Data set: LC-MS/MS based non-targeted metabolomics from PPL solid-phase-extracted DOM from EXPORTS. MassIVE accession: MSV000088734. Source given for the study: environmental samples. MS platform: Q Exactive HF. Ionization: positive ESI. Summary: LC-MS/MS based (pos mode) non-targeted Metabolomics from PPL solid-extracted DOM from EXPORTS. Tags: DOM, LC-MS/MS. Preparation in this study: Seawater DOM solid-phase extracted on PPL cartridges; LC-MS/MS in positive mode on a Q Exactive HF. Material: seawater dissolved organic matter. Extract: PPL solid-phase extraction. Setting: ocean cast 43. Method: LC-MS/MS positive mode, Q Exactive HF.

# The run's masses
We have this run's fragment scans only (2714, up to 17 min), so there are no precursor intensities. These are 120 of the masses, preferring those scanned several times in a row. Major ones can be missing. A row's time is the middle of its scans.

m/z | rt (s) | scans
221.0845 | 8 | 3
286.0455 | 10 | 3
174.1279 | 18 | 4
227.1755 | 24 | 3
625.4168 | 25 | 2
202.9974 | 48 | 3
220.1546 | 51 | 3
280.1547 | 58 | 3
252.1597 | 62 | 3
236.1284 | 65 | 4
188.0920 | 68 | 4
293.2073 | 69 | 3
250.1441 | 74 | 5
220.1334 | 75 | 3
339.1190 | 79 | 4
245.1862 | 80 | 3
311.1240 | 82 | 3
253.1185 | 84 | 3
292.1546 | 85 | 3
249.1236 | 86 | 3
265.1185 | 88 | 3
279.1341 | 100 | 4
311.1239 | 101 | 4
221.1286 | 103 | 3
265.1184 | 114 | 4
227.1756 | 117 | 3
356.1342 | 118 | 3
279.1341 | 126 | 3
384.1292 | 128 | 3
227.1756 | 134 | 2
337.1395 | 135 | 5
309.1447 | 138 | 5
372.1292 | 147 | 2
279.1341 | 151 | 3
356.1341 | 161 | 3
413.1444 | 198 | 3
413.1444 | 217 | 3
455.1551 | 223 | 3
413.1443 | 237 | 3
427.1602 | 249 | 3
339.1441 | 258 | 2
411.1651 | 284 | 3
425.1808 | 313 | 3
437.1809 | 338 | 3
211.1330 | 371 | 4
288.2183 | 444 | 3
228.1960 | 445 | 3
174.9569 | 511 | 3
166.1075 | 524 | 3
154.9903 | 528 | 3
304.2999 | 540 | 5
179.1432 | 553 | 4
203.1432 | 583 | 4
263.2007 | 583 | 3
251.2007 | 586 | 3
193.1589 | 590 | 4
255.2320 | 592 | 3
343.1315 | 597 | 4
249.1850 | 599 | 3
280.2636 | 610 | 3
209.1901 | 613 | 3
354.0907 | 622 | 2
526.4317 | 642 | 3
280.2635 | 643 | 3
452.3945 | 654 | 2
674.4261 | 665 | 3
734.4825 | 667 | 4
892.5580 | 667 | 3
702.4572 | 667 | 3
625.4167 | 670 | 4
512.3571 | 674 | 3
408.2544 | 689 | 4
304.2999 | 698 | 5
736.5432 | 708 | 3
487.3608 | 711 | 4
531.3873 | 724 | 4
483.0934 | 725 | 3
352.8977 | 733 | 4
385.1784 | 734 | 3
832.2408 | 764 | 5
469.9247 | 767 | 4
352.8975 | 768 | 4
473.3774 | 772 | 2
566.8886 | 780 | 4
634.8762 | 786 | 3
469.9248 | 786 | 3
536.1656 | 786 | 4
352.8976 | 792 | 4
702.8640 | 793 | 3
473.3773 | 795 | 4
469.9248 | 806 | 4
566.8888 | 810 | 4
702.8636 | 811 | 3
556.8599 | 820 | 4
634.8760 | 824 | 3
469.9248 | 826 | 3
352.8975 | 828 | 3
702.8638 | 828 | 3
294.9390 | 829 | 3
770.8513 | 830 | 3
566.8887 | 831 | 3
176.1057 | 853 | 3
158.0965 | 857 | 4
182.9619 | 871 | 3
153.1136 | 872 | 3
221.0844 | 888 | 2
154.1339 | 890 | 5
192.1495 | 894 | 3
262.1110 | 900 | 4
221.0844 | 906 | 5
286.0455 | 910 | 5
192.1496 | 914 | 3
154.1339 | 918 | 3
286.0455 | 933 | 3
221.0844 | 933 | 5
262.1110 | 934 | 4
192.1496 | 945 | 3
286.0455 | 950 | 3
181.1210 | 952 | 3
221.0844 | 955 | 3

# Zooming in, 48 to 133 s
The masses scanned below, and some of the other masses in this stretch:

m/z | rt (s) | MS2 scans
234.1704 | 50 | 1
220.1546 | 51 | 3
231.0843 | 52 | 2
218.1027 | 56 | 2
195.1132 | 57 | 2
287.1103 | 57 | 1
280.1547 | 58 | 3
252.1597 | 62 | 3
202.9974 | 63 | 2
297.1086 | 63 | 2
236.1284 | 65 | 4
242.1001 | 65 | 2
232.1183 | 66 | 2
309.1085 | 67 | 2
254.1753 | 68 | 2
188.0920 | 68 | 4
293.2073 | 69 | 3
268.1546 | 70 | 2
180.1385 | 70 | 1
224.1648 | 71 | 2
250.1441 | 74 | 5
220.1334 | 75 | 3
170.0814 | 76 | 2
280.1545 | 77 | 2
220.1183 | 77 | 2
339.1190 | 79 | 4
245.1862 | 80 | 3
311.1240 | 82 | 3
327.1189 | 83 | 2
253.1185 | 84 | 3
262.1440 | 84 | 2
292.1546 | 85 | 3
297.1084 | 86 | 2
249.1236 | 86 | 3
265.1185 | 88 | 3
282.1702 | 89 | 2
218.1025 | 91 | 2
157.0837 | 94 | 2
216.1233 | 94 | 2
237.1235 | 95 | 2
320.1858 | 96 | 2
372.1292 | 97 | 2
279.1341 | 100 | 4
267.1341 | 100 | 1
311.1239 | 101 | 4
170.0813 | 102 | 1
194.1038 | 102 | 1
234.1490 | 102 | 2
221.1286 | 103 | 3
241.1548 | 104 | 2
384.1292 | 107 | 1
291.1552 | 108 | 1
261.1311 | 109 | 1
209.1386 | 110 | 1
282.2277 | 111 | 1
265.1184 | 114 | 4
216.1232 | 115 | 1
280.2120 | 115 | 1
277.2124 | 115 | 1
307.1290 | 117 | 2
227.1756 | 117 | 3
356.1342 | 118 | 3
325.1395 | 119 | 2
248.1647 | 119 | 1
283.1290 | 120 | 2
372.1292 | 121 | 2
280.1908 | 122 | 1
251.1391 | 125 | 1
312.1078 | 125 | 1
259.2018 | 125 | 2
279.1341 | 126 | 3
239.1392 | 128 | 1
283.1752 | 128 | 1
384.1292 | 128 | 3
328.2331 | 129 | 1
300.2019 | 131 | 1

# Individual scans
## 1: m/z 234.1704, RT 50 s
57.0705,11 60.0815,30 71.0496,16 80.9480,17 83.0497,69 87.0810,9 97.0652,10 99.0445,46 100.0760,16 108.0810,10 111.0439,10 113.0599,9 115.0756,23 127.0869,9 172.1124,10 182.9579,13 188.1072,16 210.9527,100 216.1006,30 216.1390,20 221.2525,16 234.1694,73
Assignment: Best ion formula, uncertain: C11H24NO4+. A better scan would help confirm this.
Peak formulas, by exact mass:
- 57.0705: C4H9+ (loss of C7H15NO4)
- 60.0815: C3H10N+ (loss of C8H14O4)
- 71.0496: C4H7O+ (loss of C7H17NO3)
- 83.0497: C5H7O+
- 87.0810: C5H11O+ (loss of C6H13NO3)
- 97.0652: C6H9O+
- 99.0445: C5H7O2+
- 100.0760: C5H10NO+ (loss of C6H14O3)
- 108.0810: C7H10N+
- 111.0439: C6H7O2+
- 113.0599: C6H9O2+
- 115.0756: C6H11O2+ (loss of C5H13NO2)
- 234.1694: precursor

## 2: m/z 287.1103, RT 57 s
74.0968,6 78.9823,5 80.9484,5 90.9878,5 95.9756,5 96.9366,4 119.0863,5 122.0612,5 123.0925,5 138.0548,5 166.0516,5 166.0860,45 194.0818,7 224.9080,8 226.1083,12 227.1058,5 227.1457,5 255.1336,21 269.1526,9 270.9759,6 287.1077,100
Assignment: By mass alone: 119.0863 C9H11+, 74.0968 C4H12N+.

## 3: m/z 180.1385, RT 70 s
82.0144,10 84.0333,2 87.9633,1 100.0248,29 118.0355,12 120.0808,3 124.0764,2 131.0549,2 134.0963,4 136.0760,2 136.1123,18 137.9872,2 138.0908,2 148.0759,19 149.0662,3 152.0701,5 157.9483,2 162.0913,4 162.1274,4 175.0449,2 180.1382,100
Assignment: Best ion formula, uncertain: C11H18NO+.

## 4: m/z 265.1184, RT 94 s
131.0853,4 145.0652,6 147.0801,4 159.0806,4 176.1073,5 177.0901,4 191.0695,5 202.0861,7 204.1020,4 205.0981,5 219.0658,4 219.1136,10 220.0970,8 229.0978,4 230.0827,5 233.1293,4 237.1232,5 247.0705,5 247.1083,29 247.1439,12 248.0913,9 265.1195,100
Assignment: The ion is C13H17N2O4+.
Peak formulas, by exact mass:
- 131.0853: C10H11+ (loss of C3H6N2O4)
- 145.0652: C10H9O+ (loss of C3H8N2O3)
- 147.0801: C10H11O+ (loss of C3H6N2O3)
- 159.0806: C11H11O+ (loss of C2H6N2O3)
- 176.1073: C11H14NO+ (loss of C2H3NO3)
- 202.0861: C12H12NO2+ (loss of CH5NO2)
- 204.1020: C12H14NO2+ (loss of CH3NO2)
- 205.0981: C11H13N2O2+ (loss of C2H4O2)
- 219.0658: C12H11O4+ (loss of CH6N2)
- 219.1136: C12H15N2O2+ (loss of CH2O2)
- 220.0970: C12H14NO3+ (loss of CH3NO)
- 229.0978: C13H13N2O2+ (loss of 2 H2O)
- 230.0827: C13H12NO3+ (loss of H2O + NH3)
- 237.1232: C12H17N2O3+ (loss of CO)
- 247.1083: C13H15N2O3+ (loss of H2O)
- 265.1195: precursor

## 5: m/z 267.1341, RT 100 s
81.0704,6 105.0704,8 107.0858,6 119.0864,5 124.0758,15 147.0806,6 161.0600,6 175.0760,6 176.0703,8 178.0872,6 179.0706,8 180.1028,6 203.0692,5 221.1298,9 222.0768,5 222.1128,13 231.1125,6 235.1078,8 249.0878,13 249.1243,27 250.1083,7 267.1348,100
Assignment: The ion is C13H19N2O4+.
Peak formulas, by exact mass:
- 81.0704: C6H9+ (loss of C7H10N2O4)
- 105.0704: C8H9+ (loss of C5H10N2O4)
- 107.0858: C8H11+ (loss of C5H8N2O4)
- 119.0864: C9H11+ (loss of C4H8N2O4)
- 124.0758: C7H10NO+ (loss of C6H9NO3)
- 147.0806: C10H11O+ (loss of C3H8N2O3)
- 161.0600: C10H9O2+ (loss of C3H10N2O2)
- 175.0760: C11H11O2+ (loss of C2H8N2O2)
- 176.0703: C10H10NO2+ (loss of C3H9NO2)
- 178.0872: C10H12NO2+ (loss of C3H7NO2)
- 179.0706: C10H11O3+ (loss of C3H8N2O)
- 180.1028: C10H14NO2+ (loss of C3H5NO2)
- 221.1298: C12H17N2O2+ (loss of CH2O2)
- 222.0768: C11H12NO4+ (loss of C2H7N)
- 222.1128: C12H16NO3+ (loss of CH3NO)
- 235.1078: C12H15N2O3+ (loss of CH4O)
- 249.1243: C13H17N2O3+ (loss of H2O)
- 250.1083: C13H16NO4+ (loss of NH3)
- 267.1348: precursor

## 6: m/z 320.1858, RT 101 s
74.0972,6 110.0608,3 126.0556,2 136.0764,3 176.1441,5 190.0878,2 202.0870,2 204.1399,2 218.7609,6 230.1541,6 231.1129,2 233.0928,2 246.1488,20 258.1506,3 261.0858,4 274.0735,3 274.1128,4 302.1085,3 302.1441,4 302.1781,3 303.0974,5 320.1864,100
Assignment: The ion is C18H26NO4+.
Peak formulas, by exact mass:
- 74.0972: C4H12N+
- 110.0608: C6H8NO+
- 126.0556: C6H8NO2+ (loss of C12H18O2)
- 136.0764: C8H10NO+ (loss of C10H16O3)
- 176.1441: C12H18N+ (loss of C6H8O4)
- 190.0878: C11H12NO2+ (loss of C7H14O2)
- 202.0870: C12H12NO2+ (loss of C6H14O2)
- 204.1399: C13H18NO+ (loss of C5H8O3)
- 230.1541: C15H20NO+ (loss of C3H6O3)
- 246.1488: C15H20NO2+ (loss of C3H6O2)
- 258.1506: C16H20NO2+ (loss of C2H6O2)
- 320.1864: precursor

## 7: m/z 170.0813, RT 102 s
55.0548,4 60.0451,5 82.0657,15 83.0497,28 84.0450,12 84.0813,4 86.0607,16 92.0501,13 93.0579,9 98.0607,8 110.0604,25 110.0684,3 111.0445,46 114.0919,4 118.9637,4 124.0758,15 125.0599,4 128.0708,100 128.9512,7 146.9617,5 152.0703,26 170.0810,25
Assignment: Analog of 2-Acetamidophenol (CC(=O)Nc1ccccc1O); mass difference +18.0106, +H2O. That gives C8H12NO3+. The formula is firmer than the structure.
Peak formulas, by exact mass:
- 82.0657: C5H8N+ (loss of C3H4O3)
- 83.0497: C5H7O+ (loss of C3H5NO2)
- 92.0501: C6H6N+ (loss of C2H6O3)
- 98.0607: C5H8NO+ (loss of C3H4O2)
- 110.0604: C6H8NO+ (loss of C2H4O2)
- 111.0445: C6H7O2+ (loss of C2H5NO)
- 128.0708: C6H10NO2+ (loss of C2H2O)
- 152.0703: C8H10NO2+ (loss of H2O)
- 170.0810: precursor

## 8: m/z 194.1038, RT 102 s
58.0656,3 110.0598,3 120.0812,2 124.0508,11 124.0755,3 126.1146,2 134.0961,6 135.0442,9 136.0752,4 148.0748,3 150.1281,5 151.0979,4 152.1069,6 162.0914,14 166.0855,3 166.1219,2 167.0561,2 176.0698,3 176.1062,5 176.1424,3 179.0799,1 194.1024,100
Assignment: Precursor loses HNCO to 151.0979. By mass alone: 162.0914 C10H12NO+, 151.0979 C7H11N4+, 124.0508 C5H6N3O+, 120.0812 C8H10N+, 58.0656 C3H8N+.

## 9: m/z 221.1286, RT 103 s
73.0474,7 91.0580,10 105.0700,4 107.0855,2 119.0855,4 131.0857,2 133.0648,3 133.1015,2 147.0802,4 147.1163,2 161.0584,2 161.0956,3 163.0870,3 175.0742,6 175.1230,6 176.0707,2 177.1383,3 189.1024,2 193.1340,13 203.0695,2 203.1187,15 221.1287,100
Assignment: The ion is C12H17N2O2+.
Peak formulas, by exact mass:
- 105.0700: C8H9+ (loss of C4H8N2O2)
- 107.0855: C8H11+ (loss of C4H6N2O2)
- 119.0855: C9H11+ (loss of C3H6N2O2)
- 131.0857: C10H11+ (loss of C2H6N2O2)
- 133.0648: C9H9O+ (loss of C3H8N2O)
- 133.1015: C10H13+ (loss of C2H4N2O2)
- 147.0802: C10H11O+ (loss of C2H6N2O)
- 147.1163: C11H15+ (loss of CH2N2O2)
- 163.0870: C9H11N2O+ (loss of C3H6O)
- 175.1230: C11H15N2+ (loss of CH2O2)
- 176.0707: C10H10NO2+ (loss of C2H7N)
- 177.1383: C11H17N2+ (loss of CO2)
- 189.1024: C11H13N2O+ (loss of CH4O)
- 193.1340: C11H17N2O+ (loss of CO)
- 203.1187: C12H15N2O+ (loss of H2O)
- 221.1287: precursor

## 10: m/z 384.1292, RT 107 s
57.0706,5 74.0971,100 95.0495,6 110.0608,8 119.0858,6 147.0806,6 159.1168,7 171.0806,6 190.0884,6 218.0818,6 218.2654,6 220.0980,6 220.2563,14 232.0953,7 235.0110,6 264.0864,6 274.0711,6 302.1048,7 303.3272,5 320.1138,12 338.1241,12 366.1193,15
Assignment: Best ion formula, uncertain: C17H22NO9+.
Peak formulas, by exact mass:
- 57.0706: C4H9+
- 74.0971: C4H12N+
- 95.0495: C6H7O+
- 110.0608: C6H8NO+
- 119.0858: C9H11+
- 147.0806: C10H11O+
- 159.1168: C12H15+
- 171.0806: C12H11O+
- 218.0818: C12H12NO3+ (loss of C5H10O6)
- 220.0980: C12H14NO3+ (loss of C5H8O6)
- 274.0711: C14H12NO5+
- 320.1138: C16H18NO6+ (loss of CH2O2 + H2O)
- 338.1241: C16H20NO7+ (loss of CH2O2)
- 366.1193: C17H20NO8+ (loss of H2O)

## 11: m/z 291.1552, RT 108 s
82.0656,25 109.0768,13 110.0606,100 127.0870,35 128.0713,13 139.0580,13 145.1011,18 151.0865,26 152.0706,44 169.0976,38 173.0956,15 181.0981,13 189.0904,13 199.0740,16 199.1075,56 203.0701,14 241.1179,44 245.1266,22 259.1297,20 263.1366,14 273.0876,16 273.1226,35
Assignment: Likely formula C12H22N2O6 ([M+H]+, ion C12H23N2O6+).
Peak formulas, by exact mass:
- 82.0656: C5H8N+
- 109.0768: C6H9N2+ (loss of C6H14O6)
- 110.0606: C6H8NO+ (loss of C6H15NO5)
- 127.0870: C6H11N2O+ (loss of C6H12O5)
- 128.0713: C6H10NO2+ (loss of C6H13NO4)
- 145.1011: C11H13+
- 151.0865: C8H11N2O+
- 152.0706: C8H10NO2+
- 169.0976: C8H13N2O2+ (loss of C4H10O4)
- 181.0981: C9H13N2O2+
- 199.1075: C9H15N2O3+ (loss of C3H8O3)
- 259.1297: C11H19N2O5+ (loss of CH4O)
- 273.1226: C12H19NO6+•

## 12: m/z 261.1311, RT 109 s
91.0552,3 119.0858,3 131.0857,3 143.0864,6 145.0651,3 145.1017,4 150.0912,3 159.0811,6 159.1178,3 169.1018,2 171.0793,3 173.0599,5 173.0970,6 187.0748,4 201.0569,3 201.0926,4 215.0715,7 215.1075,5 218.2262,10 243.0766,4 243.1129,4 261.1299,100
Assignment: By mass alone: 169.1018 C13H13+, 159.1178 C12H15+, 145.1017 C11H13+, 143.0864 C11H11+, 131.0857 C10H11+, 119.0858 C9H11+.

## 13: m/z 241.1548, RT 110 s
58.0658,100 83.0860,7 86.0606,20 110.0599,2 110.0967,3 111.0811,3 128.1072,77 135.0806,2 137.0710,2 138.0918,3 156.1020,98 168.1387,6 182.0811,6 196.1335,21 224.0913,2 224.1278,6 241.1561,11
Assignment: Likely formula C12H20N2O3 ([M+H]+, ion C12H21N2O3+).
Peak formulas, by exact mass:
- 58.0658: C3H8N+ (loss of C9H13NO3)
- 83.0860: C6H11+ (loss of C6H10N2O3)
- 86.0606: C4H8NO+ (loss of C8H13NO2)
- 128.1072: C7H14NO+ (loss of C5H7NO2)
- 156.1020: C8H14NO2+ (loss of C4H7NO)
- 168.1387: C10H18NO+ (loss of C2H3NO2)
- 182.0811: C9H12NO3+ (loss of C3H9N)
- 196.1335: C11H18NO2+ (loss of CH3NO)
- 241.1561: precursor

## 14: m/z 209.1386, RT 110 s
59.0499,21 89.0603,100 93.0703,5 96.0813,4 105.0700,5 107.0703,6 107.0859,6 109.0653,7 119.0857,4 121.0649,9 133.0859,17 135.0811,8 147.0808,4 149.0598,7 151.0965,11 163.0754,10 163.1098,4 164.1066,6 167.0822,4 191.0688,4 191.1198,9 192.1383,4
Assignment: Ranked ion formulas (unconfirmed): C9H21O5+ 0.62. The first would be C9H20O5 as [M+H]+. Under C9H21O5+: fragment formulas: 151.0965 C6H15O4+, 133.0859 C6H13O3+, 121.0649 C8H9O+, 109.0653 C7H9O+, 107.0859 C8H11+, 107.0703 C4H11O3+, 105.0700 C8H9+, 93.0703 C7H9+, 89.0603 C4H9O2+, 59.0499 C3H7O+.

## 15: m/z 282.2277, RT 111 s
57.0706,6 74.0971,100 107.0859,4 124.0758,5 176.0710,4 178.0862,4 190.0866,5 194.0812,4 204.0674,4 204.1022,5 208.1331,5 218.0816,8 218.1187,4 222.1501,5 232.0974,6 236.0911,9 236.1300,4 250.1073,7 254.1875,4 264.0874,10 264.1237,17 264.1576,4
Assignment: By mass alone: 74.0971 C4H12N+.

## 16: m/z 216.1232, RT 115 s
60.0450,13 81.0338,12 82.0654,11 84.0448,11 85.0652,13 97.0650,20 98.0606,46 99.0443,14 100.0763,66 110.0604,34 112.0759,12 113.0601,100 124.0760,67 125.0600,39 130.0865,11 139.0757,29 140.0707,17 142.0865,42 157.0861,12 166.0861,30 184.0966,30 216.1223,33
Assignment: The ion is C10H18NO4+.
Peak formulas, by exact mass:
- 60.0450: C2H6NO+ (loss of C8H12O3)
- 81.0338: C5H5O+ (loss of C5H13NO3)
- 82.0654: C5H8N+ (loss of C5H10O4)
- 84.0448: C4H6NO+ (loss of C6H12O3)
- 85.0652: C5H9O+ (loss of C5H9NO3)
- 97.0650: C6H9O+ (loss of C4H9NO3)
- 98.0606: C5H8NO+ (loss of C5H10O3)
- 99.0443: C5H7O2+ (loss of C5H11NO2)
- 100.0763: C5H10NO+ (loss of C5H8O3)
- 110.0604: C6H8NO+ (loss of C4H10O3)
- 112.0759: C6H10NO+ (loss of C4H8O3)
- 113.0601: C6H9O2+ (loss of C4H9NO2)
- 124.0760: C7H10NO+ (loss of C3H8O3)
- 125.0600: C7H9O2+ (loss of C3H9NO2)
- 130.0865: C6H12NO2+ (loss of C4H6O2)
- 139.0757: C8H11O2+ (loss of C2H7NO2)
- 140.0707: C7H10NO2+ (loss of C3H8O2)
- 142.0865: C7H12NO2+ (loss of C3H6O2)
- 157.0861: C8H13O3+ (loss of C2H5NO)
- 166.0861: C9H12NO2+
- 184.0966: C9H14NO3+ (loss of CH4O)
- 216.1223: precursor

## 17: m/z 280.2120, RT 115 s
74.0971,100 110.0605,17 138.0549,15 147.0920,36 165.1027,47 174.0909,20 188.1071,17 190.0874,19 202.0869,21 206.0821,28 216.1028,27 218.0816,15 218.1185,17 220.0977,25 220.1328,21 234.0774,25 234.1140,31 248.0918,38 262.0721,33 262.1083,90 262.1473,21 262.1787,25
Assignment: Best ion formula, uncertain: C13H30NO5+. The call may need more than this one scan.

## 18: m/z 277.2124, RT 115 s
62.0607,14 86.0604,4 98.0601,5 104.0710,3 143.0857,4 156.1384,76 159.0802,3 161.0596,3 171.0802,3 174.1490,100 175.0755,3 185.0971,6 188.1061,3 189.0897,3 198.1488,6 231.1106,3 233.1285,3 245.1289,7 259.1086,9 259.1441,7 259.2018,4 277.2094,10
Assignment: Best ion formula, uncertain: C13H29N2O4+.
Peak formulas, by exact mass:
- 62.0607: C2H8NO+
- 98.0601: C5H8NO+
- 143.0857: C11H11+
- 156.1384: C9H18NO+ (loss of C4H11NO3)
- 174.1490: C9H20NO2+ (loss of C4H9NO2)
- 198.1488: C11H20NO2+
- 259.2018: C13H27N2O3+ (loss of H2O)

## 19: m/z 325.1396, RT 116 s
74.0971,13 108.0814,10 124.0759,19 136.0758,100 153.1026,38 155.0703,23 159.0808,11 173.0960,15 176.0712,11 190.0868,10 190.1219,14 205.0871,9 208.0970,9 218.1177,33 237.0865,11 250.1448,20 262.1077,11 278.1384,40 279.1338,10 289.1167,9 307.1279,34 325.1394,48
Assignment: The ion is C15H21N2O6+.
Peak formulas, by exact mass:
- 74.0971: C4H12N+
- 108.0814: C7H10N+
- 124.0759: C7H10NO+
- 136.0758: C8H10NO+ (loss of C7H11NO5)
- 153.1026: C8H13N2O+ (loss of C7H8O5)
- 155.0703: C8H11O3+ (loss of C7H10N2O3)
- 159.0808: C11H11O+ (loss of C4H10N2O5)
- 173.0960: C12H13O+ (loss of C3H8N2O5)
- 176.0712: C10H10NO2+ (loss of C5H11NO4)
- 190.0868: C11H12NO2+ (loss of C4H9NO4)
- 205.0871: C12H13O3+ (loss of C3H8N2O3)
- 208.0970: C11H14NO3+ (loss of C4H7NO3)
- 218.1177: C13H16NO2+ (loss of C2H5NO4)
- 250.1448: C14H20NO3+ (loss of CHNO3)
- 262.1077: C14H16NO4+ (loss of CH5NO2)
- 325.1394: precursor

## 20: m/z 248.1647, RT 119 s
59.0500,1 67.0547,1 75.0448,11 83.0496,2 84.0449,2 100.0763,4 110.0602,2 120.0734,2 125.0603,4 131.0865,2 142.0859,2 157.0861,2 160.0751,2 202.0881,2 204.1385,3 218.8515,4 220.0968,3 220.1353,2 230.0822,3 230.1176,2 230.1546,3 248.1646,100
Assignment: The ion is C15H22NO2+.
Peak formulas, by exact mass:
- 59.0500: C3H7O+ (loss of C12H15NO)
- 67.0547: C5H7+ (loss of C10H15NO2)
- 75.0448: C3H7O2+ (loss of C12H15N)
- 83.0496: C5H7O+ (loss of C10H15NO)
- 84.0449: C4H6NO+ (loss of C11H16O)
- 100.0763: C5H10NO+ (loss of C10H12O)
- 110.0602: C6H8NO+ (loss of C9H14O)
- 125.0603: C7H9O2+ (loss of C8H13N)
- 131.0865: C10H11+ (loss of C5H11NO2)
- 142.0859: C7H12NO2+ (loss of C8H10)
- 204.1385: C13H18NO+ (loss of C2H4O)
- 230.1546: C15H20NO+ (loss of H2O)
- 248.1646: precursor

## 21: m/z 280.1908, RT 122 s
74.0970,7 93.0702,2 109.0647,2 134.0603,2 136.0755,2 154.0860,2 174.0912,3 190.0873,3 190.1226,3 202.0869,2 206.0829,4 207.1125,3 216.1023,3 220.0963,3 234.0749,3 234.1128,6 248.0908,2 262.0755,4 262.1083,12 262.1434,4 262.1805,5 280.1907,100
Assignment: Best ion formula, uncertain: C16H26NO3+. Another ion of the same compound would help confirm this.

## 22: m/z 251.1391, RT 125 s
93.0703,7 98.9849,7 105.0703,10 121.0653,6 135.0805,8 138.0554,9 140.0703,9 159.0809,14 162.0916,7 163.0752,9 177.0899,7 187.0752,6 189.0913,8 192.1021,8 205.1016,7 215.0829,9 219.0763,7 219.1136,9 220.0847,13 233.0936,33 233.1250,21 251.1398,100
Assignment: Best ion formula, uncertain: C13H19N2O3+.
Peak formulas, by exact mass:
- 93.0703: C7H9+ (loss of C6H10N2O3)
- 105.0703: C8H9+ (loss of C5H10N2O3)
- 121.0653: C8H9O+ (loss of C5H10N2O2)
- 135.0805: C9H11O+ (loss of C4H8N2O2)
- 138.0554: C7H8NO2+ (loss of C6H11NO)
- 140.0703: C7H10NO2+ (loss of C6H9NO)
- 159.0809: C11H11O+ (loss of C2H8N2O2)
- 162.0916: C10H12NO+ (loss of C3H7NO2)
- 163.0752: C10H11O2+ (loss of C3H8N2O)
- 187.0752: C12H11O2+
- 189.0913: C12H13O2+ (loss of CH6N2O)
- 192.1021: C11H14NO2+ (loss of C2H5NO)
- 219.1136: C12H15N2O2+ (loss of CH4O)
- 251.1398: precursor
Possible structures for C13H18N2O3 [M+H]+ (probability):
- Heptabarb, CCC1(C2=CCCCCC2)C(=O)NC(=O)NC1=O (0.10)
- none of these (0.90)

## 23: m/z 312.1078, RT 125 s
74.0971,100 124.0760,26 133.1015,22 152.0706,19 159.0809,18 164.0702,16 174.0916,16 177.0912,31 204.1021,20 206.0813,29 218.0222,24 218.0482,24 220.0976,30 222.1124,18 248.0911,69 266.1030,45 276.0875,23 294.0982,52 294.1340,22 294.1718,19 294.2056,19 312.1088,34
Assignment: The ion is C14H18NO7+.
Peak formulas, by exact mass:
- 74.0971: C4H12N+
- 124.0760: C7H10NO+ (loss of C7H8O6)
- 133.1015: C10H13+ (loss of C4H5NO7)
- 152.0706: C8H10NO2+ (loss of C6H8O5)
- 159.0809: C11H11O+ (loss of C3H7NO6)
- 164.0702: C9H10NO2+ (loss of C5H8O5)
- 174.0916: C11H12NO+ (loss of C3H6O6)
- 177.0912: C11H13O2+ (loss of C3H5NO5)
- 204.1021: C12H14NO2+ (loss of C2H4O5)
- 206.0813: C11H12NO3+ (loss of C3H6O4)
- 218.0222: C11H6O5+•
- 220.0976: C12H14NO3+ (loss of C2H4O4)
- 222.1124: C12H16NO3+ (loss of C2H2O4)
- 266.1030: C13H16NO5+ (loss of CH2O2)
- 276.0875: C14H14NO5+ (loss of 2 H2O)
- 294.0982: C14H16NO6+ (loss of H2O)
- 312.1088: precursor

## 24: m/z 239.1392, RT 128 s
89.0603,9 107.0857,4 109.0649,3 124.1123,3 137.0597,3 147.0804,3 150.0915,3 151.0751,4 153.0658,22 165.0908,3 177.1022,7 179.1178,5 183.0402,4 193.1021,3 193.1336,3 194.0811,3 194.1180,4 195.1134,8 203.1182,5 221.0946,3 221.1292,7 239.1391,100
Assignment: The ion is C12H19N2O3+.
Peak formulas, by exact mass:
- 107.0857: C8H11+ (loss of C4H8N2O3)
- 109.0649: C7H9O+ (loss of C5H10N2O2)
- 124.1123: C8H14N+ (loss of C4H5NO3)
- 137.0597: C8H9O2+ (loss of C4H10N2O)
- 147.0804: C10H11O+ (loss of C2H8N2O2)
- 150.0915: C9H12NO+ (loss of C3H7NO2)
- 151.0751: C9H11O2+ (loss of C3H8N2O)
- 153.0658: C7H9N2O2+ (loss of C5H10O)
- 165.0908: C10H13O2+ (loss of C2H6N2O)
- 177.1022: C10H13N2O+ (loss of C2H6O2)
- 179.1178: C10H15N2O+ (loss of C2H4O2)
- 193.1336: C11H17N2O+ (loss of CH2O2)
- 194.0811: C10H12NO3+ (loss of C2H7N)
- 194.1180: C11H16NO2+ (loss of CH3NO)
- 195.1134: C10H15N2O2+ (loss of C2H4O)
- 203.1182: C12H15N2O+ (loss of 2 H2O)
- 221.1292: C12H17N2O2+ (loss of H2O)
- 239.1391: precursor

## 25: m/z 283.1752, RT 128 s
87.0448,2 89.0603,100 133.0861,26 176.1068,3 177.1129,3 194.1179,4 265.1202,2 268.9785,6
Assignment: Likely Hexaethylene glycol, OCCOCCOCCOCCOCCOCCO (C12H26O7, [M+H]+).
Peak formulas, by exact mass:
- 89.0603: C4H9O2+ from *CCOCCO
- 133.0861: C6H13O3+ from *CCOCCOCCO
Possible structures for C12H26O7 [M+H]+ (probability):
- Hexaethylene glycol, OCCOCCOCCOCCOCCOCCO (0.83)
- none of these (0.17)

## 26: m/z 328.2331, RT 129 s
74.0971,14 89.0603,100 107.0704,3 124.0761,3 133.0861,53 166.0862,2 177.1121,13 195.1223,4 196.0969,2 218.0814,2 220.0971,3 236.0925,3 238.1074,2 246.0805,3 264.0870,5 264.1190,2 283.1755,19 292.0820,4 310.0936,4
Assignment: Likely formula C14H30O7 ([M+NH4]+, ion C14H34NO7+). Class: Organooxygen compounds.
Peak formulas, by exact mass:
- 89.0603: C4H9O2+
- 133.0861: C6H13O3+
- 177.1121: C8H17O4+
- 283.1755: C12H27O7+ (loss of C2H7N)
Possible structures for C14H30O7 [M+NH4]+ (probability):
- CCOCCOCCOCCOCCOCCOCCO (0.48)
- CCC(O)COCCOCCOCCOCCOCCO (0.03)
- none of these (0.49)

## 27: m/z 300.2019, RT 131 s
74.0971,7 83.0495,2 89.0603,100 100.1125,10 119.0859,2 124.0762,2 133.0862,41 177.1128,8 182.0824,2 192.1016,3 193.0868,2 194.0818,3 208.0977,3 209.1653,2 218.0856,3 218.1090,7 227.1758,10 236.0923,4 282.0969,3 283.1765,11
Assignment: Comes out with scan 25, and the two masses fit one molecule, C12H26O7, as [M+H]+ there and [M+NH4]+ here. Likely Hexaethylene glycol, OCCOCCOCCOCCOCCOCCO (C12H26O7, [M+NH4]+). Class: Organooxygen compounds.
Peak formulas, by exact mass:
- 89.0603: C4H9O2+ from *CCOCCO
- 133.0862: C6H13O3+ from *CCOCCOCCO
- 283.1765: C12H27O7+ (loss of NH3)
Possible structures for C12H26O7 [M+NH4]+ (probability):
- Hexaethylene glycol, OCCOCCOCCOCCOCCOCCO (0.90)
- none of these (0.10)

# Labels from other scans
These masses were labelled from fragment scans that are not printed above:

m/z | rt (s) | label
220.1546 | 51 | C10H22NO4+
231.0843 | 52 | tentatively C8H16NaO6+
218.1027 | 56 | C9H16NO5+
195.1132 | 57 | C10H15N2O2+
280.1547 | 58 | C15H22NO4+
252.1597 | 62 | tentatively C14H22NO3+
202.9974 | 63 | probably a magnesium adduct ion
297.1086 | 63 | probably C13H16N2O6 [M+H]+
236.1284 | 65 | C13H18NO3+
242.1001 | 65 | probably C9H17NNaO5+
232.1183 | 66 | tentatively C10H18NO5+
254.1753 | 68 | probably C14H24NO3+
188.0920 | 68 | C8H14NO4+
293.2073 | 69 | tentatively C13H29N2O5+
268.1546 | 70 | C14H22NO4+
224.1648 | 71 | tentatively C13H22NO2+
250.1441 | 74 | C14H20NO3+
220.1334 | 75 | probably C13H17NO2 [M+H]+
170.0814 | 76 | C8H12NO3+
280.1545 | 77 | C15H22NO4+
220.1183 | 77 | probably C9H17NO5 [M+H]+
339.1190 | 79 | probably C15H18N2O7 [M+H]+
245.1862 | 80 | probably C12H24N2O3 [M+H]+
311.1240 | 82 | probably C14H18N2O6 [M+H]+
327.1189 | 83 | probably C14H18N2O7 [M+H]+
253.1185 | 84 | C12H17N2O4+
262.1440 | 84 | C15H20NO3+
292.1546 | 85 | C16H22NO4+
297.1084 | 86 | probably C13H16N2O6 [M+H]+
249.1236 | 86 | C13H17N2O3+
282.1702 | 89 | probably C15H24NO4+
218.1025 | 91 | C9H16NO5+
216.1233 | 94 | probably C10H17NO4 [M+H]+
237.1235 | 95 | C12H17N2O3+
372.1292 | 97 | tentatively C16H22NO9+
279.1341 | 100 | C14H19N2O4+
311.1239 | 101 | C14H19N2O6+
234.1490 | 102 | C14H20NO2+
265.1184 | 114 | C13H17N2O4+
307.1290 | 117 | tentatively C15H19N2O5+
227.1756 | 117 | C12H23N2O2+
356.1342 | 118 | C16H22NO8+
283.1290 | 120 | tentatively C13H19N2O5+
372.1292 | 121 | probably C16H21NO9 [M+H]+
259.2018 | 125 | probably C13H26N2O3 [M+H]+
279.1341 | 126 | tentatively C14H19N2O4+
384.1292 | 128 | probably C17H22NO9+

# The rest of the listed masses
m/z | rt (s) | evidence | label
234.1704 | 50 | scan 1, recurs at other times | tentatively C11H24NO4+ (perhaps background, or a peak's tail)
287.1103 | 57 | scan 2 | not assigned
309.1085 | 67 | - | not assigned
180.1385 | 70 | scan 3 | tentatively C11H18NO+
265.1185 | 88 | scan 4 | C13H17N2O4+
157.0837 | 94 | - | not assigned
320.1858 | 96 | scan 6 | C18H26NO4+
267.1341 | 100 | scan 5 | C13H19N2O4+
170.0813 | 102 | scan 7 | C8H12NO3+
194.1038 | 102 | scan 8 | not assigned
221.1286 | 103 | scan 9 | C12H17N2O2+
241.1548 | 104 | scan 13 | probably C12H20N2O3 [M+H]+
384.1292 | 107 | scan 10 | tentatively C17H22NO9+
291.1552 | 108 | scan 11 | probably C12H22N2O6 [M+H]+
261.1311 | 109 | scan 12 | not assigned
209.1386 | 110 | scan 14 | not assigned
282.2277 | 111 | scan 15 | not assigned
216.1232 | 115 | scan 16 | C10H18NO4+
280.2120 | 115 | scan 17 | tentatively C13H30NO5+
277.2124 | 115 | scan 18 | tentatively C13H29N2O4+
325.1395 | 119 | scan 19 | C15H21N2O6+
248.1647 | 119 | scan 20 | C15H22NO2+
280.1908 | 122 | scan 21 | tentatively C16H26NO3+
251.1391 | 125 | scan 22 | tentatively C13H19N2O3+
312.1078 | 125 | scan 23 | C14H18NO7+
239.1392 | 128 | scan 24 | C12H19N2O3+
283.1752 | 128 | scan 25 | likely Hexaethylene glycol, C12H26O7 [M+H]+, usually a lab contaminant
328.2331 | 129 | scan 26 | probably C14H30O7 [M+NH4]+, in a PEG-type series, so probably a contaminant
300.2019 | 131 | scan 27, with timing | probably [M+NH4]+ of the molecule that gives 283.1752 (likely Hexaethylene glycol), usually a lab contaminant

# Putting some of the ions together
- At 128 s, 2 masses probably come from one molecule, likely Hexaethylene glycol (C12H26O7), usually a lab contaminant: 283.1752 [M+H]+ and 300.2019 [M+NH4]+.